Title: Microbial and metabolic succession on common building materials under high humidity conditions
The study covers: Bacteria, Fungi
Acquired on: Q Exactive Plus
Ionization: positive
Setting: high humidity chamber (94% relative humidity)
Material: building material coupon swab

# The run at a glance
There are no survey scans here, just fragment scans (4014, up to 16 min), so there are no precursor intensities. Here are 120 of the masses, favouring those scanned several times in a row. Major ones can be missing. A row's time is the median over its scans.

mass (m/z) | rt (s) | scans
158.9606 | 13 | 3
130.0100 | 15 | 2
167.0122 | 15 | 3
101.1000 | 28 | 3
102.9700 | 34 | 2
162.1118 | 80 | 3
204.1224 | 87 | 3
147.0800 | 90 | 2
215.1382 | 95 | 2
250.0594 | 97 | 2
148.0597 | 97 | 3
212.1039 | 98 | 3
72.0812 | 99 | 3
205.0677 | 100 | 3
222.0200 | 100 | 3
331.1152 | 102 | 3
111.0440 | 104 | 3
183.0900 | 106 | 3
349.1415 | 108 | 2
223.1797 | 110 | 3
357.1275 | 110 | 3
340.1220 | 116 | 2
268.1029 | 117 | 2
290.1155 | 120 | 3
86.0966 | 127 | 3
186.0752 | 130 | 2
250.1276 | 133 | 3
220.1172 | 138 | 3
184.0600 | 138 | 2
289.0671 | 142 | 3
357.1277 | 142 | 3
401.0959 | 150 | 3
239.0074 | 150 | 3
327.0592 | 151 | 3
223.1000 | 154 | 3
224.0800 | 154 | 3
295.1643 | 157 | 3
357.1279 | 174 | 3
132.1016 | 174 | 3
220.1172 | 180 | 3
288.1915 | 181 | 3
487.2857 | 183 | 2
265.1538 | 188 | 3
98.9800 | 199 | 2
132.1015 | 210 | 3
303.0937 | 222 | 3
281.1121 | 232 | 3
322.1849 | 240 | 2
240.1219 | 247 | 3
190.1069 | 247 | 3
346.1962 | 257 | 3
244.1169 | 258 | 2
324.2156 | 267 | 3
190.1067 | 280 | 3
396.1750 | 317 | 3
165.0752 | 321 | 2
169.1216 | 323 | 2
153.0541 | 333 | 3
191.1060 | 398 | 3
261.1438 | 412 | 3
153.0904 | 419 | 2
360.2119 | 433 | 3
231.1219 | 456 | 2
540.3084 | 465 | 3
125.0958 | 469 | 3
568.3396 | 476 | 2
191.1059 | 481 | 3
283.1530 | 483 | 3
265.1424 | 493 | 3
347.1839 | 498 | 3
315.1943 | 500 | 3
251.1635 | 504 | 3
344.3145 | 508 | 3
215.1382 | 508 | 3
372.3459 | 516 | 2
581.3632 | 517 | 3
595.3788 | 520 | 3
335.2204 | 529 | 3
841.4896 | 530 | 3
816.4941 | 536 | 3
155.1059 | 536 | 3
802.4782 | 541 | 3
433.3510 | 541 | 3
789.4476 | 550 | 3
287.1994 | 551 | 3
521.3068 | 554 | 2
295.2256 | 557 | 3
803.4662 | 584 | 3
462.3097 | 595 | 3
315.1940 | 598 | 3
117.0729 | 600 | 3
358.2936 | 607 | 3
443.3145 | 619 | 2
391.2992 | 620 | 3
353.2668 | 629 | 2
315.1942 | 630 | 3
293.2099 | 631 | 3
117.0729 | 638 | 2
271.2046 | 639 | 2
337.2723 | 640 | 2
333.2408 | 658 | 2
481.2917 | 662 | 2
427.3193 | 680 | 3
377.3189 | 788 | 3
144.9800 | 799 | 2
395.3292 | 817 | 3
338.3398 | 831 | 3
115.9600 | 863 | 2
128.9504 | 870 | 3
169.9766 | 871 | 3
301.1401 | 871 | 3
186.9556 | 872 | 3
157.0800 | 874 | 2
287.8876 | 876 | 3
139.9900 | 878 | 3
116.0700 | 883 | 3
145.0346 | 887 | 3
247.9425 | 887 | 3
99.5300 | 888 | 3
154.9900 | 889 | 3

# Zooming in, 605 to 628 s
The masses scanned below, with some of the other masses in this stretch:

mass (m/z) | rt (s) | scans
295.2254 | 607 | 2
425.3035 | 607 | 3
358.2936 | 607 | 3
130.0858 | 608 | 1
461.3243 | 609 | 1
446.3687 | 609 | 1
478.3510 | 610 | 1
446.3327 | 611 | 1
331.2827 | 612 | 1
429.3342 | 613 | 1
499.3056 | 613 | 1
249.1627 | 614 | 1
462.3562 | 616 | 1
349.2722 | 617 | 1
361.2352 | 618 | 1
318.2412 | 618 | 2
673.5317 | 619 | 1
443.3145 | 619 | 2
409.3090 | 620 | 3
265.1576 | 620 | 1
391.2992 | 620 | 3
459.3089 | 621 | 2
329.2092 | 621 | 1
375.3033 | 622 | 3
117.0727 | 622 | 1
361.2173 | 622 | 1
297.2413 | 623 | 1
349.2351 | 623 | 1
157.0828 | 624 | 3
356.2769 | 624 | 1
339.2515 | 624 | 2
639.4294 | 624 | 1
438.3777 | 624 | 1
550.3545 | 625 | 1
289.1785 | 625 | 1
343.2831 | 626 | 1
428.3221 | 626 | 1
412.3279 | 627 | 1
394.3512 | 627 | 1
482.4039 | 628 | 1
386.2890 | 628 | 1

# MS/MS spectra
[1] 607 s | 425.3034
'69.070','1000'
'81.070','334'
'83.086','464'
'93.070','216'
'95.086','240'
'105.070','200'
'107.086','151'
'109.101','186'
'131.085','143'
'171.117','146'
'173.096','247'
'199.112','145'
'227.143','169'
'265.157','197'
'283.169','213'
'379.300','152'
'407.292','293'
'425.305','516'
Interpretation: Ion formula C28H41O3+; adduct and structure open. Likely class: Steroids and steroid derivatives.
Peak assignments: 425.305 C28H41O3+ (precursor) | 407.292 C28H39O2+ | 379.300 C27H39O+ | 283.169 C19H23O2+ | 265.157 C19H21O+ | 227.143 C16H19O+ | 199.112 C14H15O+ | 173.096 C12H13O+ | 171.117 C13H15+ | 131.085 C10H11+ | 109.101 C8H13+ | 107.086 C8H11+ | 105.070 C8H9+ | 95.086 C7H11+ | 93.070 C7H9+ | 83.086 C6H11+ | 81.070 C6H9+ | 69.070 C5H9+

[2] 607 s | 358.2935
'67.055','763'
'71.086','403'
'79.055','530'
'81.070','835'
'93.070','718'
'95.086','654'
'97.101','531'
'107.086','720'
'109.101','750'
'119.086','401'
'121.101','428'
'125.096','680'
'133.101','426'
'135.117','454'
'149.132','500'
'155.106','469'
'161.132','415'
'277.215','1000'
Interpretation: Ion formula C20H40NO4+; adduct and structure open.
Peak assignments: 277.215 C18H29O2+ | 161.132 C12H17+ | 155.106 C9H15O2+ | 149.132 C11H17+ | 135.117 C10H15+ | 133.101 C10H13+ | 125.096 C8H13O+ | 121.101 C9H13+ | 119.086 C9H11+ | 109.101 C8H13+ | 107.086 C8H11+ | 97.101 C7H13+ | 95.086 C7H11+ | 93.070 C7H9+ | 81.070 C6H9+ | 79.055 C6H7+ | 71.086 C5H11+ | 67.055 C5H7+

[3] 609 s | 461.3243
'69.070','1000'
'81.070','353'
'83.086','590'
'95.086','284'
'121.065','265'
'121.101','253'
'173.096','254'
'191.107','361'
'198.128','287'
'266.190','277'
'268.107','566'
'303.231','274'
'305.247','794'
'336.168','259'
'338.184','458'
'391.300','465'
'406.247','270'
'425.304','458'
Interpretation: Ion formula C28H45O5+; adduct and structure open.
Peak assignments: 425.304 C28H41O3+ | 305.247 C20H33O2+ | 303.231 C20H31O2+ | 191.107 C12H15O2+ | 173.096 C12H13O+ | 121.101 C9H13+ | 121.065 C8H9O+ | 95.086 C7H11+ | 83.086 C6H11+ | 81.070 C6H9+ | 69.070 C5H9+

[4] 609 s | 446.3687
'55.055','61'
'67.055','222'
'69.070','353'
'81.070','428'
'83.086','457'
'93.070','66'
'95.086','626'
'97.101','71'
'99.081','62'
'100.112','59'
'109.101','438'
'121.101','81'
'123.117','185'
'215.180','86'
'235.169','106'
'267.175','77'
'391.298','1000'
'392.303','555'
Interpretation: Low-mass fragments fit 123.117 C9H15+, 121.101 C9H13+, 109.101 C8H13+, 100.112 C6H14N+, 99.081 C6H11O+, 97.101 C7H13+, 95.086 C7H11+, 93.070 C7H9+, 83.086 C6H11+, 81.070 C6H9+, 69.070 C5H9+, 67.055 C5H7+, 55.055 C4H7+. No formula scored well. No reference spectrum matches.

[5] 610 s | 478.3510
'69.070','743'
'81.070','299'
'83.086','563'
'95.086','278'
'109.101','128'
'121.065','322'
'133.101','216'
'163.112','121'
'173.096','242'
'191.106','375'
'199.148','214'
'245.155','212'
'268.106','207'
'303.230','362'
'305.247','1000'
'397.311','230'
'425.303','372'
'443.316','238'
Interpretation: C28H48NO5+; most likely C28H44O5 as [M+NH4]+. No structure assigned.
Peak assignments: 443.316 C28H43O4+ | 425.303 C28H41O3+ | 397.311 C27H41O2+ | 305.247 C20H33O2+ | 303.230 C20H31O2+ | 199.148 C15H19+ | 191.106 C12H15O2+ | 173.096 C12H13O+ | 163.112 C11H15O+ | 133.101 C10H13+ | 121.065 C8H9O+ | 109.101 C8H13+ | 95.086 C7H11+ | 83.086 C6H11+ | 81.070 C6H9+ | 69.070 C5H9+

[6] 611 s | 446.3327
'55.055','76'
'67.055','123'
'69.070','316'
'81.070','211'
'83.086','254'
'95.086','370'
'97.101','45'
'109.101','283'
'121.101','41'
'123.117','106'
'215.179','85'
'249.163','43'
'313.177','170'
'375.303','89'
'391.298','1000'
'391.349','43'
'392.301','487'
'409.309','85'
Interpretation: Low-mass fragments fit 123.117 C9H15+, 109.101 C8H13+, 95.086 C7H11+, 83.086 C6H11+, 81.070 C6H9+, 69.070 C5H9+, 67.055 C5H7+, 55.055 C4H7+. No formula scored well. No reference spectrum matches.

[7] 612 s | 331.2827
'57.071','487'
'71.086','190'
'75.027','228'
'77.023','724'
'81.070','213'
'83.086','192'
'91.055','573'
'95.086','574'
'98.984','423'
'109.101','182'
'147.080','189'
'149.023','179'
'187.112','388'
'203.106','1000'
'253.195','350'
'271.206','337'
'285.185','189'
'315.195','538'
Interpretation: Tentative composition C19H39O4+.

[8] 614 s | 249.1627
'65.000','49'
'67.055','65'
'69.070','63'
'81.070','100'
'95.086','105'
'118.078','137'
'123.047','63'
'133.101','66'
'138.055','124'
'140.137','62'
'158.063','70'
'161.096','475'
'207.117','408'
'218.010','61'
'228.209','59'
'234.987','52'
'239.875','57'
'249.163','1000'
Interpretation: Tentative composition C19H21+. This ion alone may not settle the call.

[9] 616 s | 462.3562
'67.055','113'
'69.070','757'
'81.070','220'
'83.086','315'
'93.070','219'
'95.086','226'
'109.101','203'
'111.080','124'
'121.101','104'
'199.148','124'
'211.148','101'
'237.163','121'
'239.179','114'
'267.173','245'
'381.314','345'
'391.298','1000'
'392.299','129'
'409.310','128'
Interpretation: C28H48NO4+; most likely C28H44O4 as [M+NH4]+. No structure assigned.
Peak assignments: 409.310 C28H41O2+ | 391.298 C28H39O+ | 381.314 C27H41O+ | 239.179 C18H23+ | 237.163 C18H21+ | 211.148 C16H19+ | 199.148 C15H19+ | 121.101 C9H13+ | 111.080 C7H11O+ | 109.101 C8H13+ | 95.086 C7H11+ | 93.070 C7H9+ | 83.086 C6H11+ | 81.070 C6H9+ | 69.070 C5H9+ | 67.055 C5H7+

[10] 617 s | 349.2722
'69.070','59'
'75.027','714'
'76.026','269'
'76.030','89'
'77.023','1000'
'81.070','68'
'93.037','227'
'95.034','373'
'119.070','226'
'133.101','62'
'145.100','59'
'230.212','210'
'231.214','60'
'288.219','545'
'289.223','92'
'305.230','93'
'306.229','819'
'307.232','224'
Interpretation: Low-mass fragments fit 145.100 C11H13+, 133.101 C10H13+, 119.070 C5H11O3+, 81.070 C6H9+, 77.023 C2H5O3+, 69.070 C5H9+. No formula scored well. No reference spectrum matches.

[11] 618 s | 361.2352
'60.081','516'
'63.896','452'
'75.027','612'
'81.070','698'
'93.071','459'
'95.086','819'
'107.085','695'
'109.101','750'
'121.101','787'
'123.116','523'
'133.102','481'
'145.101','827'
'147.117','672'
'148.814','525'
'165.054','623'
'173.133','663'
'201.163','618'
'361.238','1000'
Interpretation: Ion formula C22H33O4+; adduct and structure open.
Peak assignments: 361.238 C22H33O4+ (precursor) | 201.163 C15H21+ | 173.133 C13H17+ | 165.054 C9H9O3+ | 147.117 C11H15+ | 145.101 C11H13+ | 133.102 C10H13+ | 123.116 C9H15+ | 121.101 C9H13+ | 109.101 C8H13+ | 107.085 C8H11+ | 95.086 C7H11+ | 81.070 C6H9+

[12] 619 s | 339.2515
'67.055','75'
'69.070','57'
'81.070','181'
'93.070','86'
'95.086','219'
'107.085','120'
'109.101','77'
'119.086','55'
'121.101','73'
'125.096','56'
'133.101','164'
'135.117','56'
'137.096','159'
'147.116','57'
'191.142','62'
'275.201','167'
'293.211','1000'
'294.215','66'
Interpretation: C20H35O4+; most likely C20H34O4 as [M+H]+. No structure assigned.
Peak assignments: 293.211 C18H29O3+ | 275.201 C18H27O2+ | 191.142 C13H19O+ | 147.116 C11H15+ | 137.096 C9H13O+ | 135.117 C10H15+ | 133.101 C10H13+ | 125.096 C8H13O+ | 121.101 C9H13+ | 119.086 C9H11+ | 109.101 C8H13+ | 107.085 C8H11+ | 95.086 C7H11+ | 93.070 C7H9+ | 81.070 C6H9+ | 69.070 C5H9+ | 67.055 C5H7+

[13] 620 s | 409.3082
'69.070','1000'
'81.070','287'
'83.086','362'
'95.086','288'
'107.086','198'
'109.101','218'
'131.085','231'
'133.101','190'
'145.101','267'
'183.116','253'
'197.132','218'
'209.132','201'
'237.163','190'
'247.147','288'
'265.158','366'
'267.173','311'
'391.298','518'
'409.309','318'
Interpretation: Ion formula C28H41O2+; adduct and structure open.
Peak assignments: 409.309 C28H41O2+ (precursor) | 391.298 C28H39O+ | 267.173 C19H23O+ | 265.158 C19H21O+ | 237.163 C18H21+ | 209.132 C16H17+ | 197.132 C15H17+ | 183.116 C14H15+ | 145.101 C11H13+ | 133.101 C10H13+ | 131.085 C10H11+ | 109.101 C8H13+ | 107.086 C8H11+ | 95.086 C7H11+ | 83.086 C6H11+ | 81.070 C6H9+ | 69.070 C5H9+

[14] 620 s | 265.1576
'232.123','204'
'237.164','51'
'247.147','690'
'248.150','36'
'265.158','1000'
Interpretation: Tentative composition C19H21O+.
Peak assignments: 265.158 C19H21O+ (precursor) | 247.147 C19H19+ | 237.164 C18H21+

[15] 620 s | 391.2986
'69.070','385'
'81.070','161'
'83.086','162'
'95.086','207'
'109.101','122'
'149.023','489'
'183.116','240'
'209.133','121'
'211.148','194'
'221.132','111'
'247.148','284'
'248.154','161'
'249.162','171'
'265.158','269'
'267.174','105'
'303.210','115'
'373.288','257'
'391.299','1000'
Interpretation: Tentative composition C28H39O+. This ion alone may not settle the call.
Peak assignments: 391.299 C28H39O+ (precursor) | 373.288 C28H37+ | 303.210 C23H27+ | 267.174 C19H23O+ | 265.158 C19H21O+ | 247.148 C19H19+ | 221.132 C17H17+ | 211.148 C16H19+ | 209.133 C16H17+ | 183.116 C14H15+ | 109.101 C8H13+ | 95.086 C7H11+ | 83.086 C6H11+ | 81.070 C6H9+ | 69.070 C5H9+

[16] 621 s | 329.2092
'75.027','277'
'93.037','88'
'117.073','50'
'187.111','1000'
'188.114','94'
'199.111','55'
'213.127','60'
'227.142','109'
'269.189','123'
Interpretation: Tentatively methyl 7-oxodehydroabietate, COC(=O)C1(C)CCCC2(C)c3ccc(C(C)C)cc3C(=O)CC12 or a related isomer (C21H28O3, [M+H]+). Likely class: Prenol lipids.
Peak assignments: 269.189 C19H25O+ | 227.142 C16H19O+ | 213.127 C15H17O+ | 199.111 C14H15O+ | 187.111 C13H15O+
Chance of each structure for C21H28O3 [M+H]+: 41% methyl 7-oxodehydroabietate, COC(=O)C1(C)CCCC2(C)c3ccc(C(C)C)cc3C(=O)CC12 | 9% COC(=O)C1(C)CCCC2(C)c3cc(O)c(C(C)C)cc3C=CC12 | 7% C=C(C)c1cc(O)cc2c1CCC1C(C)(C(=O)OC)CCCC21C | 43% something else

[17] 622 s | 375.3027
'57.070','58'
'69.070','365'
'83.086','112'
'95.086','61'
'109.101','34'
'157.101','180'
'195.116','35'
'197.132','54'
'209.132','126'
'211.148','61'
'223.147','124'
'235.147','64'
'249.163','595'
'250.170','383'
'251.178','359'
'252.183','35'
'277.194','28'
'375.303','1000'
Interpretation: Tentative composition C28H39+. This ion alone may not settle the call.
Peak assignments: 375.303 C28H39+ (precursor) | 277.194 C21H25+ | 249.163 C19H21+ | 235.147 C18H19+ | 223.147 C17H19+ | 211.148 C16H19+ | 209.132 C16H17+ | 197.132 C15H17+ | 195.116 C15H15+ | 157.101 C12H13+ | 109.101 C8H13+ | 95.086 C7H11+ | 83.086 C6H11+ | 69.070 C5H9+ | 57.070 C4H9+

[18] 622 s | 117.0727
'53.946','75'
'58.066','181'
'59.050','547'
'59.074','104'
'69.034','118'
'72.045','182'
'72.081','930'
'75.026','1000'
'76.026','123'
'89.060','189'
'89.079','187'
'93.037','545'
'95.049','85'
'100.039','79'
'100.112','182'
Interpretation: Neutral losses: CO to 89.079, C3H6 to 75.026. No formula scored well. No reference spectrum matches.

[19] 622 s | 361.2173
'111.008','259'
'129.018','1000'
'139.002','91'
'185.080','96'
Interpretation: Low-mass fragments fit 111.008 C5H3O3+. Formula candidates: C16H34NaO7+ 0.10. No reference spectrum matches.

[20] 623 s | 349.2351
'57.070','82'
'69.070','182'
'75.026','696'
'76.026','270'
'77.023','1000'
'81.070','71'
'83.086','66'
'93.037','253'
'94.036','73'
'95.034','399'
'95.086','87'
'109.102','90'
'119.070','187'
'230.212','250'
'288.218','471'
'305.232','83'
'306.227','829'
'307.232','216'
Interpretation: Low-mass fragments fit 119.070 C5H11O3+, 109.102 C8H13+, 95.086 C7H11+, 83.086 C6H11+, 81.070 C6H9+, 77.023 C2H5O3+, 69.070 C5H9+, 57.070 C4H9+. No formula scored well. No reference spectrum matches.

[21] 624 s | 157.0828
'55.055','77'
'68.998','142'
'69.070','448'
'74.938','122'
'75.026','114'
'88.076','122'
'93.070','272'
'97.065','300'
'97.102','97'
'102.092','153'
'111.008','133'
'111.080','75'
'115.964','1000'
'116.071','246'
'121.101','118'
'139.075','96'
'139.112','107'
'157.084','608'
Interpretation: Tentative composition C6H14NaO3+. This ion alone may not settle the call. Much of the strong signal is not assigned to this ion.

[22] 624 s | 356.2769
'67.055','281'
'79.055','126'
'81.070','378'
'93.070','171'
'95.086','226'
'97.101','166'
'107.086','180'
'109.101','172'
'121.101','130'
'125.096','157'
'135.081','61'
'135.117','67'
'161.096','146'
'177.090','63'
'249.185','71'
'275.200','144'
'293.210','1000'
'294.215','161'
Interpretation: Comes out with scan 12, and the two masses fit one molecule, C20H34O4, as [M+H]+ there and [M+NH4]+ here. The ion is then C20H38NO4+.
Peak assignments: 293.210 C18H29O3+ | 275.200 C18H27O2+ | 177.090 C11H13O2+ | 161.096 C11H13O+ | 135.117 C10H15+ | 135.081 C9H11O+ | 125.096 C8H13O+ | 121.101 C9H13+ | 109.101 C8H13+ | 107.086 C8H11+ | 97.101 C7H13+ | 95.086 C7H11+ | 93.070 C7H9+ | 81.070 C6H9+ | 79.055 C6H7+ | 67.055 C5H7+

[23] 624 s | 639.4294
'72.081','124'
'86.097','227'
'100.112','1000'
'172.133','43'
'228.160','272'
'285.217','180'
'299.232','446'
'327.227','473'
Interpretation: C33H59N4O8+; most likely C33H58N4O8 as [M+H]+. No structure assigned. A better scan would help confirm this.
Peak assignments: 327.227 C17H31N2O4+ | 299.232 C16H31N2O3+ | 285.217 C15H29N2O3+ | 228.160 C12H22NO3+ | 172.133 C9H18NO2+ | 100.112 C6H14N+ | 86.097 C5H12N+ | 72.081 C4H10N+
Chance of each structure for C33H58N4O8 [M+H]+: 24% Sporidesmolide-I, CC(C)CC1N=C(O)C(C(C)C)N=C(O)C(C(C)C)OC(=O)C(CC(C)C)N(C)C(=O)C(C(C)C)N=C(O)C(C(C)C)OC1=O | 11% CC(C)CC1NC(=O)C(C(C)C)NC(=O)CC(C)COC(=O)C(CC(C)C)N(C)C(=O)C(C(C)C)NC(=O)C(C(C)C)OC1=O | 65% something else

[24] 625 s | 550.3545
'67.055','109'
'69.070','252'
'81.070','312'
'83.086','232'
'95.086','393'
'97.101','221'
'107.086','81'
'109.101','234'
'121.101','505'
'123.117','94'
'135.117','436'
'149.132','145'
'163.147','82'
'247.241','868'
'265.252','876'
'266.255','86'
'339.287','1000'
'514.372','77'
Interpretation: C27H52NO10+; most likely C27H48O10 as [M+NH4]+. No structure assigned.
Peak assignments: 265.252 C18H33O+ | 247.241 C18H31+ | 163.147 C12H19+ | 149.132 C11H17+ | 135.117 C10H15+ | 123.117 C9H15+ | 121.101 C9H13+ | 109.101 C8H13+ | 107.086 C8H11+ | 97.101 C7H13+ | 95.086 C7H11+ | 83.086 C6H11+ | 81.070 C6H9+ | 69.070 C5H9+ | 67.055 C5H7+
Chance of each structure for C27H48O10 [M+NH4]+: 6% CCCCCCCCC=CCCCCCCCC(=O)OCC(O)COC1OC(C(=O)O)C(O)C(O)C1O (in silico) | 6% CCCCCCCCC=CCCCCCCCC(=O)OCC(CO)OC1OC(C(=O)O)C(O)C(O)C1O (in silico) | 88% something else

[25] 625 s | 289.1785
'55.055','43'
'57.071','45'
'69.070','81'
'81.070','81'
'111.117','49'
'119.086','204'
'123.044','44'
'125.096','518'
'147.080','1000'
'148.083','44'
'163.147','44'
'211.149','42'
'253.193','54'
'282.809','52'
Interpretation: Ion formula C18H25O3+; adduct and structure open.
Peak assignments: 211.149 C16H19+ | 163.147 C12H19+ | 147.080 C10H11O+ | 125.096 C8H13O+ | 123.044 C7H7O2+ | 119.086 C9H11+ | 111.117 C8H15+ | 81.070 C6H9+ | 69.070 C5H9+ | 57.071 C4H9+ | 55.055 C4H7+

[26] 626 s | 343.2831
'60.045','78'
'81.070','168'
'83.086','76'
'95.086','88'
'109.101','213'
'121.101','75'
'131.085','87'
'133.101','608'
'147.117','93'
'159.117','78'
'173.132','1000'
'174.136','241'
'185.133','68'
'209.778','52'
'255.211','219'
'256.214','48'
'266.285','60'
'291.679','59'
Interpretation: C20H39O4+; most likely C20H38O4 as [M+H]+. No structure assigned.
Peak assignments: 255.211 C19H27+ | 173.132 C13H17+ | 159.117 C12H15+ | 147.117 C11H15+ | 133.101 C10H13+ | 131.085 C10H11+ | 121.101 C9H13+ | 109.101 C8H13+ | 95.086 C7H11+ | 83.086 C6H11+ | 81.070 C6H9+

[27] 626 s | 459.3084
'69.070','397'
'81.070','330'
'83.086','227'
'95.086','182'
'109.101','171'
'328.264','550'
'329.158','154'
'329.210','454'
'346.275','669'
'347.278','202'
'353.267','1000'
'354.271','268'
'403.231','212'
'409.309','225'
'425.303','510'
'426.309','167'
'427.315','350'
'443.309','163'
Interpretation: Tentative composition C28H43O5+.

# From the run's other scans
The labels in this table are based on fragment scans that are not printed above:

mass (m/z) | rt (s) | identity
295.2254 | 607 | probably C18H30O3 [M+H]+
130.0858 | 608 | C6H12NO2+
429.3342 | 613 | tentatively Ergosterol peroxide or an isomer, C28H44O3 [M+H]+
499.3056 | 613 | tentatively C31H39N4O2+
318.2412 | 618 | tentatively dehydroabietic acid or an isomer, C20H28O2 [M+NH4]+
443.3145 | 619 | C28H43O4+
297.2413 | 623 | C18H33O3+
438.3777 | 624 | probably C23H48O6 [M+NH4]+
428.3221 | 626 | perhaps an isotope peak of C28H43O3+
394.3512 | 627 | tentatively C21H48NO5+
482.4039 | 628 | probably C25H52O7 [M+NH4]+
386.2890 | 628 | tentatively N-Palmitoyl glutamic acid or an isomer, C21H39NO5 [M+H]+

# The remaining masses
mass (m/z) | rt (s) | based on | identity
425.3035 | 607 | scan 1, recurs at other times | C28H41O3+ (perhaps background, or a peak's tail)
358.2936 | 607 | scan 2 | C20H40NO4+
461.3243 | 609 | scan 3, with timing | probably [M+H]+ of the molecule that gives 478.3510 (C28H44O5)
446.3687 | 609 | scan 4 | not assigned
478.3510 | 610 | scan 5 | probably C28H44O5 [M+NH4]+
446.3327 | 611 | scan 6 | not assigned
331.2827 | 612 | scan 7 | tentatively C19H39O4+
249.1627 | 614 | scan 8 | tentatively C19H21+
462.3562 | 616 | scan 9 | probably C28H44O4 [M+NH4]+
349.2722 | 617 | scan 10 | not assigned
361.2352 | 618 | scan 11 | C22H33O4+
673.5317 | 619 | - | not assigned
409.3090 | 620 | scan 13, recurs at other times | C28H41O2+ (perhaps background, or a peak's tail)
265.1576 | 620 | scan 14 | tentatively C19H21O+
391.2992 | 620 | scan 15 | tentatively C28H39O+
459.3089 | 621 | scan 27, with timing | tentatively C28H43O5+, though it may just be [M+K]+ of the molecule that gives 438.3777 (C23H48O6)
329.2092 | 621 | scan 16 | tentatively methyl 7-oxodehydroabietate or an isomer, C21H28O3 [M+H]+
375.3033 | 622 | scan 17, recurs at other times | tentatively C28H39+ (perhaps background, or a peak's tail)
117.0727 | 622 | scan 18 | not assigned
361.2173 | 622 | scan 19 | not assigned
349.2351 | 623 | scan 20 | not assigned
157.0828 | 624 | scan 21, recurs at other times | tentatively C6H14NaO3+ (the spectrum may be mixed) (perhaps background, or a peak's tail)
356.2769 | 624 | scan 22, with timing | probably [M+NH4]+ of the molecule that gives 339.2515 (C20H34O4)
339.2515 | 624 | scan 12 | probably C20H34O4 [M+H]+
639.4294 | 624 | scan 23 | probably C33H58N4O8 [M+H]+
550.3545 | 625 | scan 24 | probably C27H48O10 [M+NH4]+
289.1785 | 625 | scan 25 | C18H25O3+
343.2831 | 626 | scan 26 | probably C20H38O4 [M+H]+
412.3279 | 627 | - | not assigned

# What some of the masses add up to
- At 610 s, 2 masses probably come from one molecule, C28H44O5: 478.3510 [M+NH4]+ and 461.3243 [M+H]+.
- At 624 s, 2 masses probably come from one molecule, C20H34O4: 339.2515 [M+H]+ and 356.2769 [M+NH4]+.